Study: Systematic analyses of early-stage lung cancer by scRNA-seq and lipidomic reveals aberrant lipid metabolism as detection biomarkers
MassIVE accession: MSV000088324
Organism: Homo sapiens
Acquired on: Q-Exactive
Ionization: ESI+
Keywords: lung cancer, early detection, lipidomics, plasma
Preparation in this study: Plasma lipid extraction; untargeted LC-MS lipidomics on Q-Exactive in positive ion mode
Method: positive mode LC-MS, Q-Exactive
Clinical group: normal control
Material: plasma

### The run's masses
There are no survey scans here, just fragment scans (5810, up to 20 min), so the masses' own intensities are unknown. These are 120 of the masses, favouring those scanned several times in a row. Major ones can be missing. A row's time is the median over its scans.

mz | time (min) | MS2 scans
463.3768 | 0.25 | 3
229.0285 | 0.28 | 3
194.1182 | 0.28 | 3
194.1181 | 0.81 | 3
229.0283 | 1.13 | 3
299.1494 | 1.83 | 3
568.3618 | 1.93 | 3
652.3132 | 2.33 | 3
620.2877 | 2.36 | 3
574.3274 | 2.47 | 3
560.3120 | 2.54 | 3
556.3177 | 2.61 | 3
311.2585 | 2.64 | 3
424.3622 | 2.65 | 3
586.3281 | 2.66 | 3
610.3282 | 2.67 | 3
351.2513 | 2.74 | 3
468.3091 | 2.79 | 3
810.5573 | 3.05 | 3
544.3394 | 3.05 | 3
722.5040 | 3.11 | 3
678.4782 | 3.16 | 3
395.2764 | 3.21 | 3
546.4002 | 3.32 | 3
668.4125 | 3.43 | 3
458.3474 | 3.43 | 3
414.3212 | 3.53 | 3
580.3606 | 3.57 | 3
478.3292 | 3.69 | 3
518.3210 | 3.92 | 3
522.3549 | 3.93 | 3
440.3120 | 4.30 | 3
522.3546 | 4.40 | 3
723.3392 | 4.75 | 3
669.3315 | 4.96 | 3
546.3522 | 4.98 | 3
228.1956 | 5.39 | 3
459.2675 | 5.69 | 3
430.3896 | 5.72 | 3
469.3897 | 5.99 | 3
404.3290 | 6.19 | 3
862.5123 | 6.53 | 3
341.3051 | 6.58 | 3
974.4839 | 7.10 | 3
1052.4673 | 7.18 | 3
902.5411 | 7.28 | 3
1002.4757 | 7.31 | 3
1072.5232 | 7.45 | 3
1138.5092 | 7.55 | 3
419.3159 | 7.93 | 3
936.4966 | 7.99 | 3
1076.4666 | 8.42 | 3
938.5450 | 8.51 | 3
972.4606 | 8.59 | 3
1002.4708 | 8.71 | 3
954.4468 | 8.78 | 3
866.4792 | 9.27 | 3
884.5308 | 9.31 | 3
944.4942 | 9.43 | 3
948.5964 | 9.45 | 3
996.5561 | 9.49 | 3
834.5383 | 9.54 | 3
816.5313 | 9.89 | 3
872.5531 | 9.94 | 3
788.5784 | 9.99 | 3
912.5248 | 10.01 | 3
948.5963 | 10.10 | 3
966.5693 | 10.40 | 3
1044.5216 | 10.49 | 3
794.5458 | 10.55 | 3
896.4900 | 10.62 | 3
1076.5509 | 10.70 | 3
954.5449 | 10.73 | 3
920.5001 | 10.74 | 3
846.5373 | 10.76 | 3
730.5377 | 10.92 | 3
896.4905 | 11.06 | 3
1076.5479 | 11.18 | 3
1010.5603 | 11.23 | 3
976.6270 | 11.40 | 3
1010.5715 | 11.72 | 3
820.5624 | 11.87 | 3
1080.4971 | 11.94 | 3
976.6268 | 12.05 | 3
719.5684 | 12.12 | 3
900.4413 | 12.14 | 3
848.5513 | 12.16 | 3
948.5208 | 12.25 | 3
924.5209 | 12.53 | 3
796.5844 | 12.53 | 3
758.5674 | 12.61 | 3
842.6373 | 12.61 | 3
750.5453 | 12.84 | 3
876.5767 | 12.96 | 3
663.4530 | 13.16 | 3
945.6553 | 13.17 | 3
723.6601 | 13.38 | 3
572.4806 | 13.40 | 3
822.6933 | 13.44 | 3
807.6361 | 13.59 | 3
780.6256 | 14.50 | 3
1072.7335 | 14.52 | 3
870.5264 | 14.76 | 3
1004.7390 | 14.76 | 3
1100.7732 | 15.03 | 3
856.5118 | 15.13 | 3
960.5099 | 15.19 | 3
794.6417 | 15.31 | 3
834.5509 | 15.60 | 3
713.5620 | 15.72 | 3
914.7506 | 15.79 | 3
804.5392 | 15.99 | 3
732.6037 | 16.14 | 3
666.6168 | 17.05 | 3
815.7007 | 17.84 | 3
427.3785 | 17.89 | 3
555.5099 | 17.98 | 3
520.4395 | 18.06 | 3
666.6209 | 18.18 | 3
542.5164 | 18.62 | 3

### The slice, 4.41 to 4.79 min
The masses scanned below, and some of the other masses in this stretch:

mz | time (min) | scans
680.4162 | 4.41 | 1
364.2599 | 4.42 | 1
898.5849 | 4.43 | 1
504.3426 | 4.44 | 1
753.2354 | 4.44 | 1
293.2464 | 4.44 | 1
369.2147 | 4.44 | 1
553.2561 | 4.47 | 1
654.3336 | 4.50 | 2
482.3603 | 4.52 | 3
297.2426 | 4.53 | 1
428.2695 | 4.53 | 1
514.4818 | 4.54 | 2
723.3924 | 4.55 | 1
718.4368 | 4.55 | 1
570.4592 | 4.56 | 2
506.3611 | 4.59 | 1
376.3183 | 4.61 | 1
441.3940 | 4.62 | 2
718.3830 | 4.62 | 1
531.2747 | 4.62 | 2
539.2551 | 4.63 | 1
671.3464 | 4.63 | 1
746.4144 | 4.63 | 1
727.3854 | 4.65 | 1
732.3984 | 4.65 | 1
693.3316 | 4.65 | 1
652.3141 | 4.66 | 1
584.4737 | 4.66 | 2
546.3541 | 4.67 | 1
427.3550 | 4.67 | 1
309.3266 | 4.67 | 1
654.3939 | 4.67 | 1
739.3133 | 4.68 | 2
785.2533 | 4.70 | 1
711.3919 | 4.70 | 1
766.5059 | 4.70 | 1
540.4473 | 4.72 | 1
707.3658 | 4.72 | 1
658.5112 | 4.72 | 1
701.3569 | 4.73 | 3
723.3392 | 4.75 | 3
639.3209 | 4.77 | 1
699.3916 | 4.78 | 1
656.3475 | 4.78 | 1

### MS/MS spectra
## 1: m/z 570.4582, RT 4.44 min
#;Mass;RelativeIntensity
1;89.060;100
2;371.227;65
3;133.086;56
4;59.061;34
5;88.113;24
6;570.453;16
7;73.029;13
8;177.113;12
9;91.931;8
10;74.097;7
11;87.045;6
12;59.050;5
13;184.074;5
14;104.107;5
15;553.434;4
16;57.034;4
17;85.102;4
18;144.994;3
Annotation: Ion formula probably C29H64NO9+.
Fragment ions:
m/z 59.050 C3H7O+
m/z 73.029 C3H5O2+
m/z 87.045 C4H7O2+
m/z 89.060 C4H9O2+
m/z 133.086 C6H13O3+
m/z 177.113 C8H17O4+
m/z 371.227 C16H35O9+

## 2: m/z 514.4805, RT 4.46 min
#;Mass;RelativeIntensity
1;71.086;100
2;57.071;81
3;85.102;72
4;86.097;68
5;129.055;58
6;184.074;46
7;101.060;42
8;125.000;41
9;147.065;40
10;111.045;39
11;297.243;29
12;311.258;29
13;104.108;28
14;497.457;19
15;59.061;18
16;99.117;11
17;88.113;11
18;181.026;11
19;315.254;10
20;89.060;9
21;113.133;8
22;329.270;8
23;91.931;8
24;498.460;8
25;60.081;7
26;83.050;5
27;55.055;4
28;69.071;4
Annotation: Losses from the precursor: NH3 to 497.457. Formula candidates: C31H64NO4+, score 0.73. Assuming C31H64NO4+: assigned product ions: 497.457 C31H61O4+, 329.270 C19H37O4+, 315.254 C18H35O4+, 147.065 C6H11O4+, 129.055 C6H9O3+, 113.133 C8H17+, 111.045 C6H7O2+, 101.060 C5H9O2+, 99.117 C7H15+, 85.102 C6H13+, 83.050 C5H7O+, 71.086 C5H11+, 69.071 C5H9+, 57.071 C4H9+, 55.055 C4H7+.

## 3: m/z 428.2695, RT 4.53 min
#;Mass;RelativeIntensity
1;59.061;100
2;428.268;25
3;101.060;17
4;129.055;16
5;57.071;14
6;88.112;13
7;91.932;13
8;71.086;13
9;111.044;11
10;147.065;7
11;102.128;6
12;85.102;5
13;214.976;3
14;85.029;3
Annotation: Fragments with one fitting formula: 102.128 C6H16N+, 88.112 C5H14N+, 85.102 C6H13+, 71.086 C5H11+, 59.061 C2H7N2+, 57.071 C4H9+.

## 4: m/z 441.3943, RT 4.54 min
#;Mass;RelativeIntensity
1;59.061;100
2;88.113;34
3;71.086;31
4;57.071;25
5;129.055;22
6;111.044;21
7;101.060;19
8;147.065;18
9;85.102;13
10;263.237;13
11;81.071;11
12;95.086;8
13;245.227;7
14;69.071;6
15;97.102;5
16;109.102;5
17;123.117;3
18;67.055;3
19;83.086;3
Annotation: C27H53O4+; most likely C27H52O4 as [M+H]+. No structure assigned.
Fragment ions:
m/z 57.071 C4H9+
m/z 69.071 C5H9+
m/z 71.086 C5H11+
m/z 81.071 C6H9+
m/z 85.102 C6H13+
m/z 95.086 C7H11+
m/z 97.102 C7H13+
m/z 101.060 C5H9O2+
m/z 109.102 C8H13+
m/z 111.044 C6H7O2+
m/z 129.055 C6H9O3+
m/z 147.065 C6H11O4+

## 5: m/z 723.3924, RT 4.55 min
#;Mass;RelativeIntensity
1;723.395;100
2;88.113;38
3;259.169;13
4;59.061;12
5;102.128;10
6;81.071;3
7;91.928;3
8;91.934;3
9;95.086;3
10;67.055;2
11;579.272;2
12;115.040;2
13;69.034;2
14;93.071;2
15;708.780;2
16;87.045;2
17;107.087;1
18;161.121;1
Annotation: Fragments with one fitting formula: 102.128 C6H16N+, 95.086 C7H11+, 88.113 C5H14N+, 81.071 C6H9+, 67.055 C5H7+, 59.061 C2H7N2+.

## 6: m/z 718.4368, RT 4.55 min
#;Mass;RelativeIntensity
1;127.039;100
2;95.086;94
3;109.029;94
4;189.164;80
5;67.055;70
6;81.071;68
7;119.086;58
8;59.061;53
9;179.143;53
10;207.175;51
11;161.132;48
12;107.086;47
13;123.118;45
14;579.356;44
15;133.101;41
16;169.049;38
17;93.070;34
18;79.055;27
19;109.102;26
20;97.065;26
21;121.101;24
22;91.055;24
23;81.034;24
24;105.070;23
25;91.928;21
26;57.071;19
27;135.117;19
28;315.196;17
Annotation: Fragments with one fitting formula: 133.101 C10H13+, 123.118 C9H15+, 121.101 C9H13+, 119.086 C9H11+, 109.102 C8H13+, 107.086 C8H11+, 105.070 C8H9+, 95.086 C7H11+, 93.070 C7H9+, 91.055 C7H7+, 81.071 C6H9+, 79.055 C6H7+, 67.055 C5H7+, 59.061 C2H7N2+, 57.071 C4H9+. Possible markers: 91.055 (benzyl or tropylium).

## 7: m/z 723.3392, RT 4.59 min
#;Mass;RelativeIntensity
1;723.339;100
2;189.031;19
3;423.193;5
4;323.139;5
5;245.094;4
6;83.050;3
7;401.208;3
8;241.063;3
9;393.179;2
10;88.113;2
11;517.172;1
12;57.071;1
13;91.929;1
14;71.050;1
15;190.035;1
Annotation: C35H58NaO10P2+; most likely C35H58O10P2 as [M+Na]+. No structure assigned. This ion alone may not settle the call.
Fragment ions:
m/z 57.071 C4H9+
m/z 71.050 C4H7O+
m/z 83.050 C5H7O+
m/z 517.172 C21H36NaO9P2+
m/z 723.339 precursor

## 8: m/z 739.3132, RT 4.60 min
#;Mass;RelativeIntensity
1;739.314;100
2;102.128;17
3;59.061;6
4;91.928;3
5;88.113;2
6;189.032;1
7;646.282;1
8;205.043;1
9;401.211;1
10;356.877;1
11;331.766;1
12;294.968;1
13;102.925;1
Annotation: Elutes with scan 7, and the two masses fit one molecule, C35H58O10P2, as [M+Na]+ there and [M+K]+ here. That would make the ion C35H58KO10P2+.

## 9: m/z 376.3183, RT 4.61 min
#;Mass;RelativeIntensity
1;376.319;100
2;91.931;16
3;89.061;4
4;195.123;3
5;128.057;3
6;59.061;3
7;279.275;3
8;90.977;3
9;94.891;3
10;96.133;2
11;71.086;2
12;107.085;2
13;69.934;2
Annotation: Fragments with one fitting formula: 89.061 C4H9O2+, 71.086 C5H11+, 59.061 C2H7N2+. Possible markers: 89.061 (polyethylene glycol unit).

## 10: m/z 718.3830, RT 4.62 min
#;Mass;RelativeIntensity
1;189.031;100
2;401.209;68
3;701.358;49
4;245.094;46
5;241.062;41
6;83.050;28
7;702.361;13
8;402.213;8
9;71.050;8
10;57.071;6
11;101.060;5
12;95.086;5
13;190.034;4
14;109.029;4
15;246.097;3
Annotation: C35H62NO10P2+; most likely C35H58O10P2 as [M+NH4]+. No structure assigned.
Candidates for C35H58O10P2 [M+NH4]+, with the chance of each:
COP(=O)(OCC(CO)(CO)COP(=O)(OC)Oc1ccc(C(C)(C)C)cc1C(C)(C)C)Oc1ccc(C(C)(C)C)cc1C(C)(C)C (in silico): 0.13
not listed: 0.87
Fragment ions:
m/z 57.071 C4H9+
m/z 71.050 C4H7O+
m/z 83.050 C5H7O+
m/z 95.086 C7H11+
m/z 101.060 C5H9O2+
m/z 189.031 C7H10O4P+
m/z 241.062 C11H14O4P+
m/z 245.094 C11H18O4P+
m/z 401.209 C20H34O6P+
m/z 701.358 C35H59O10P2+

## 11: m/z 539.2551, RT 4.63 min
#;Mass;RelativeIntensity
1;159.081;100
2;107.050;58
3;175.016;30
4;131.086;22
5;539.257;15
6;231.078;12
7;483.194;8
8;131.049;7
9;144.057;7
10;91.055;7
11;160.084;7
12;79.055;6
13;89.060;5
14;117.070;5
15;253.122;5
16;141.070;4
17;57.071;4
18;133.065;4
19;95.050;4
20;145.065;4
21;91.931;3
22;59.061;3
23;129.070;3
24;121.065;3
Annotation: Fragments with one fitting formula: 131.086 C10H11+, 117.070 C9H9+, 91.055 C7H7+, 89.060 C4H9O2+, 79.055 C6H7+.

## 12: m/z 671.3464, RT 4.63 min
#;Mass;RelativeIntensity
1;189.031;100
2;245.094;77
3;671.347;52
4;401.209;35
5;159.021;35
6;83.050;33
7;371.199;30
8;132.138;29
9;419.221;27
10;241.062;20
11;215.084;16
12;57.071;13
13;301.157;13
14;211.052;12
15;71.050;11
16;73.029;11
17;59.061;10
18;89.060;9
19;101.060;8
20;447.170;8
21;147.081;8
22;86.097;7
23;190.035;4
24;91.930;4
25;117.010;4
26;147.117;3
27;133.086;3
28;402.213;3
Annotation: Fragments with one fitting formula: 132.138 C7H18NO+, 89.060 C4H9O2+, 86.097 C5H12N+, 73.029 C3H5O2+, 59.061 C2H7N2+, 57.071 C4H9+. Formula candidates: C41H48N2NaO5+, score 0.17.

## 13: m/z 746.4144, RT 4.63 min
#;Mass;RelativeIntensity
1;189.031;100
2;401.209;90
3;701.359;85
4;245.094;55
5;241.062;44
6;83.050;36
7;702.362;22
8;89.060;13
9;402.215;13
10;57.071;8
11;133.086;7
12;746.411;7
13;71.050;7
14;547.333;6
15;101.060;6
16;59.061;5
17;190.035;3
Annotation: Losses from the precursor: C2H7N to 701.359. Fragments with one fitting formula: 89.060 C4H9O2+, 59.061 C2H7N2+, 57.071 C4H9+.

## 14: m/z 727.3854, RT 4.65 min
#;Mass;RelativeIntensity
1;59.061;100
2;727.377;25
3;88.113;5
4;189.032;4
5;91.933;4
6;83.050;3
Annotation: Ion formula probably C36H61N2O9P2+. This ion alone may not settle the call.
Fragment ions:
m/z 59.061 C2H7N2+
m/z 88.113 C5H14N+

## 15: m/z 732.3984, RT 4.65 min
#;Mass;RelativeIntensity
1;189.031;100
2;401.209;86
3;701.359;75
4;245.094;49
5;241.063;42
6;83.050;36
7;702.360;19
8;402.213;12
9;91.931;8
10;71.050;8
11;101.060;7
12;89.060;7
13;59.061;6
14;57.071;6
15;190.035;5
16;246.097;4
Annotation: Losses from the precursor: CH5N to 701.359. Fragments with one fitting formula: 89.060 C4H9O2+, 59.061 C2H7N2+, 57.071 C4H9+.

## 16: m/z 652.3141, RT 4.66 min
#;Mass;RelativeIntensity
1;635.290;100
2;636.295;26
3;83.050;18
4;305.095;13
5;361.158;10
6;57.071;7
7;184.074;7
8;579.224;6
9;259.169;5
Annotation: Losses from the precursor: NH3 to 635.290. Fragments with one fitting formula: 57.071 C4H9+. Formula candidates: C40H43N3NaO4+, score 0.15.

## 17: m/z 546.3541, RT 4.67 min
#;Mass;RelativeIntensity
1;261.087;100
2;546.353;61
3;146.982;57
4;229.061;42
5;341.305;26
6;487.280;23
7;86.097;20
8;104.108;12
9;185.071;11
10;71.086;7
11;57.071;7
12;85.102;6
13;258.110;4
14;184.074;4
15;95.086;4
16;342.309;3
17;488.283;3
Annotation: Probably LPC 18:0, C26H54NO7P, as [M+Na]+.
Fragment ions:
m/z 57.071 C4H9+
m/z 71.086 C5H11+
m/z 85.102 C6H13+
m/z 86.097 C5H12N+
m/z 104.108 C5H14NO+
m/z 146.982 C2H5NaO4P+
m/z 229.061 C8H15NaO4P+
m/z 261.087 C9H19NaO5P+
m/z 341.305 C21H41O3+
m/z 487.280 C23H45NaO7P+
m/z 546.353 precursor

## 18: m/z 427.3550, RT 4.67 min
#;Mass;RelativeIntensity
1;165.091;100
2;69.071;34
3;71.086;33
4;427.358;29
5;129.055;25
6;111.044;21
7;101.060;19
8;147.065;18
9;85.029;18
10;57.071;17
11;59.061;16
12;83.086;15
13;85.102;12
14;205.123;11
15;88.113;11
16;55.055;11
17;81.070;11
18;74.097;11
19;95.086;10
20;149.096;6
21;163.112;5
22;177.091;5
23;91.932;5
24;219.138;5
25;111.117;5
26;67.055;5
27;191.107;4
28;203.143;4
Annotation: C29H47O2+; most likely C29H46O2 as [M+H]+. No structure assigned. Likely class: Prenol lipids. A better scan would help confirm this.
Candidates for C29H46O2 [M+H]+, with the chance of each:
CC(C)=CCCC(C)=CCCC(C)CCCC1(C)CCc2c(C)c(O)c(C)c(C)c2O1: 0.40
not listed: 0.60
Fragment ions:
m/z 55.055 C4H7+
m/z 57.071 C4H9+
m/z 67.055 C5H7+
m/z 69.071 C5H9+
m/z 71.086 C5H11+
m/z 81.070 C6H9+
m/z 83.086 C6H11+
m/z 85.029 C4H5O2+
m/z 85.102 C6H13+
m/z 95.086 C7H11+
m/z 101.060 C5H9O2+
m/z 111.044 C6H7O2+
m/z 111.117 C8H15+
m/z 149.096 C10H13O+
m/z 163.112 C11H15O+
m/z 165.091 C10H13O2+
m/z 177.091 C11H13O2+
m/z 191.107 C12H15O2+
m/z 205.123 C13H17O2+
m/z 219.138 C14H19O2+
m/z 427.358 precursor

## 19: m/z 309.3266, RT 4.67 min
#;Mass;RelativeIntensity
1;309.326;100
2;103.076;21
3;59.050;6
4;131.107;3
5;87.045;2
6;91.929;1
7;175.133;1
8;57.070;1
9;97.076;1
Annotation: Fragments with one fitting formula: 87.045 C4H7O2+, 59.050 C3H7O+, 57.070 C4H9+.

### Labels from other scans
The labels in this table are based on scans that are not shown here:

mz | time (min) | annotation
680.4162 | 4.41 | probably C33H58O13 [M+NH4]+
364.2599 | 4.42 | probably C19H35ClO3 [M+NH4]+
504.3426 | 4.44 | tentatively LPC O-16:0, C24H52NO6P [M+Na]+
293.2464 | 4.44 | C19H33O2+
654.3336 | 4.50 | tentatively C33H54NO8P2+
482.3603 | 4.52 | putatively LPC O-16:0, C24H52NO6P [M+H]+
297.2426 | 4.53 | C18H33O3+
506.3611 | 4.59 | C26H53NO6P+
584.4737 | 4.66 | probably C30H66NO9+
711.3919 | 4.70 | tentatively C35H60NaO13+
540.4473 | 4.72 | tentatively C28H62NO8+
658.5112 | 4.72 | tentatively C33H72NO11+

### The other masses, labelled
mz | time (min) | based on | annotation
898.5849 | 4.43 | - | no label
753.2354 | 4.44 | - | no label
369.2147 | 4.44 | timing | probably [M+Na]+ of the molecule that gives 364.2599 (C19H35ClO3)
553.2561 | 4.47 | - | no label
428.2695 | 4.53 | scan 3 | no label
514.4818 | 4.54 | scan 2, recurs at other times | no label (perhaps background, or a peak's tail)
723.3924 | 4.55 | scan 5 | no label
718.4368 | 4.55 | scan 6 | no label
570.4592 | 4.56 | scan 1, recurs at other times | tentatively C29H64NO9+ (perhaps background, or a peak's tail)
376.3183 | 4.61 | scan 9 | no label
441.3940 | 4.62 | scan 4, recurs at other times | probably C27H52O4 [M+H]+ (perhaps background, or a peak's tail)
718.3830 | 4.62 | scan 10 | probably C35H58O10P2 [M+NH4]+
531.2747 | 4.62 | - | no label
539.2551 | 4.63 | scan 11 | no label
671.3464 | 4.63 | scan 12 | no label
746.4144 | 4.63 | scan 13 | no label
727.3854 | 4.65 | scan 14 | tentatively C36H61N2O9P2+
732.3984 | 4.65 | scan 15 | no label
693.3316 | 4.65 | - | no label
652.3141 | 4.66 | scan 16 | no label
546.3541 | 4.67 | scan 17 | likely LPC 18:0, C26H54NO7P [M+Na]+
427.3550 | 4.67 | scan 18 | probably C29H46O2 [M+H]+
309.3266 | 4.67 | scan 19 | no label
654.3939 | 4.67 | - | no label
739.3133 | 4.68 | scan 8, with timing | probably [M+K]+ of the molecule that gives 718.3830 (C35H58O10P2)
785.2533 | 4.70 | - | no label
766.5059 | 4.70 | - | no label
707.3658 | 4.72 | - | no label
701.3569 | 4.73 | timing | probably [M+H]+ of the molecule that gives 723.3392 (C35H58O10P2)
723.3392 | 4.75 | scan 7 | probably C35H58O10P2 [M+Na]+
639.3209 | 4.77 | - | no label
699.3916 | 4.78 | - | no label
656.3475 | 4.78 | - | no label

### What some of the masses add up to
- At 4.42 min, 2 masses probably come from one molecule, C19H35ClO3: 364.2599 [M+NH4]+ and 369.2147 [M+Na]+.
- At 4.62 min, 2 masses probably come from one molecule, C35H58O10P2: 718.3830 [M+NH4]+ and 739.3133 [M+K]+.
- At 4.75 min, 2 masses probably come from one molecule, C35H58O10P2: 723.3392 [M+Na]+ and 701.3569 [M+H]+.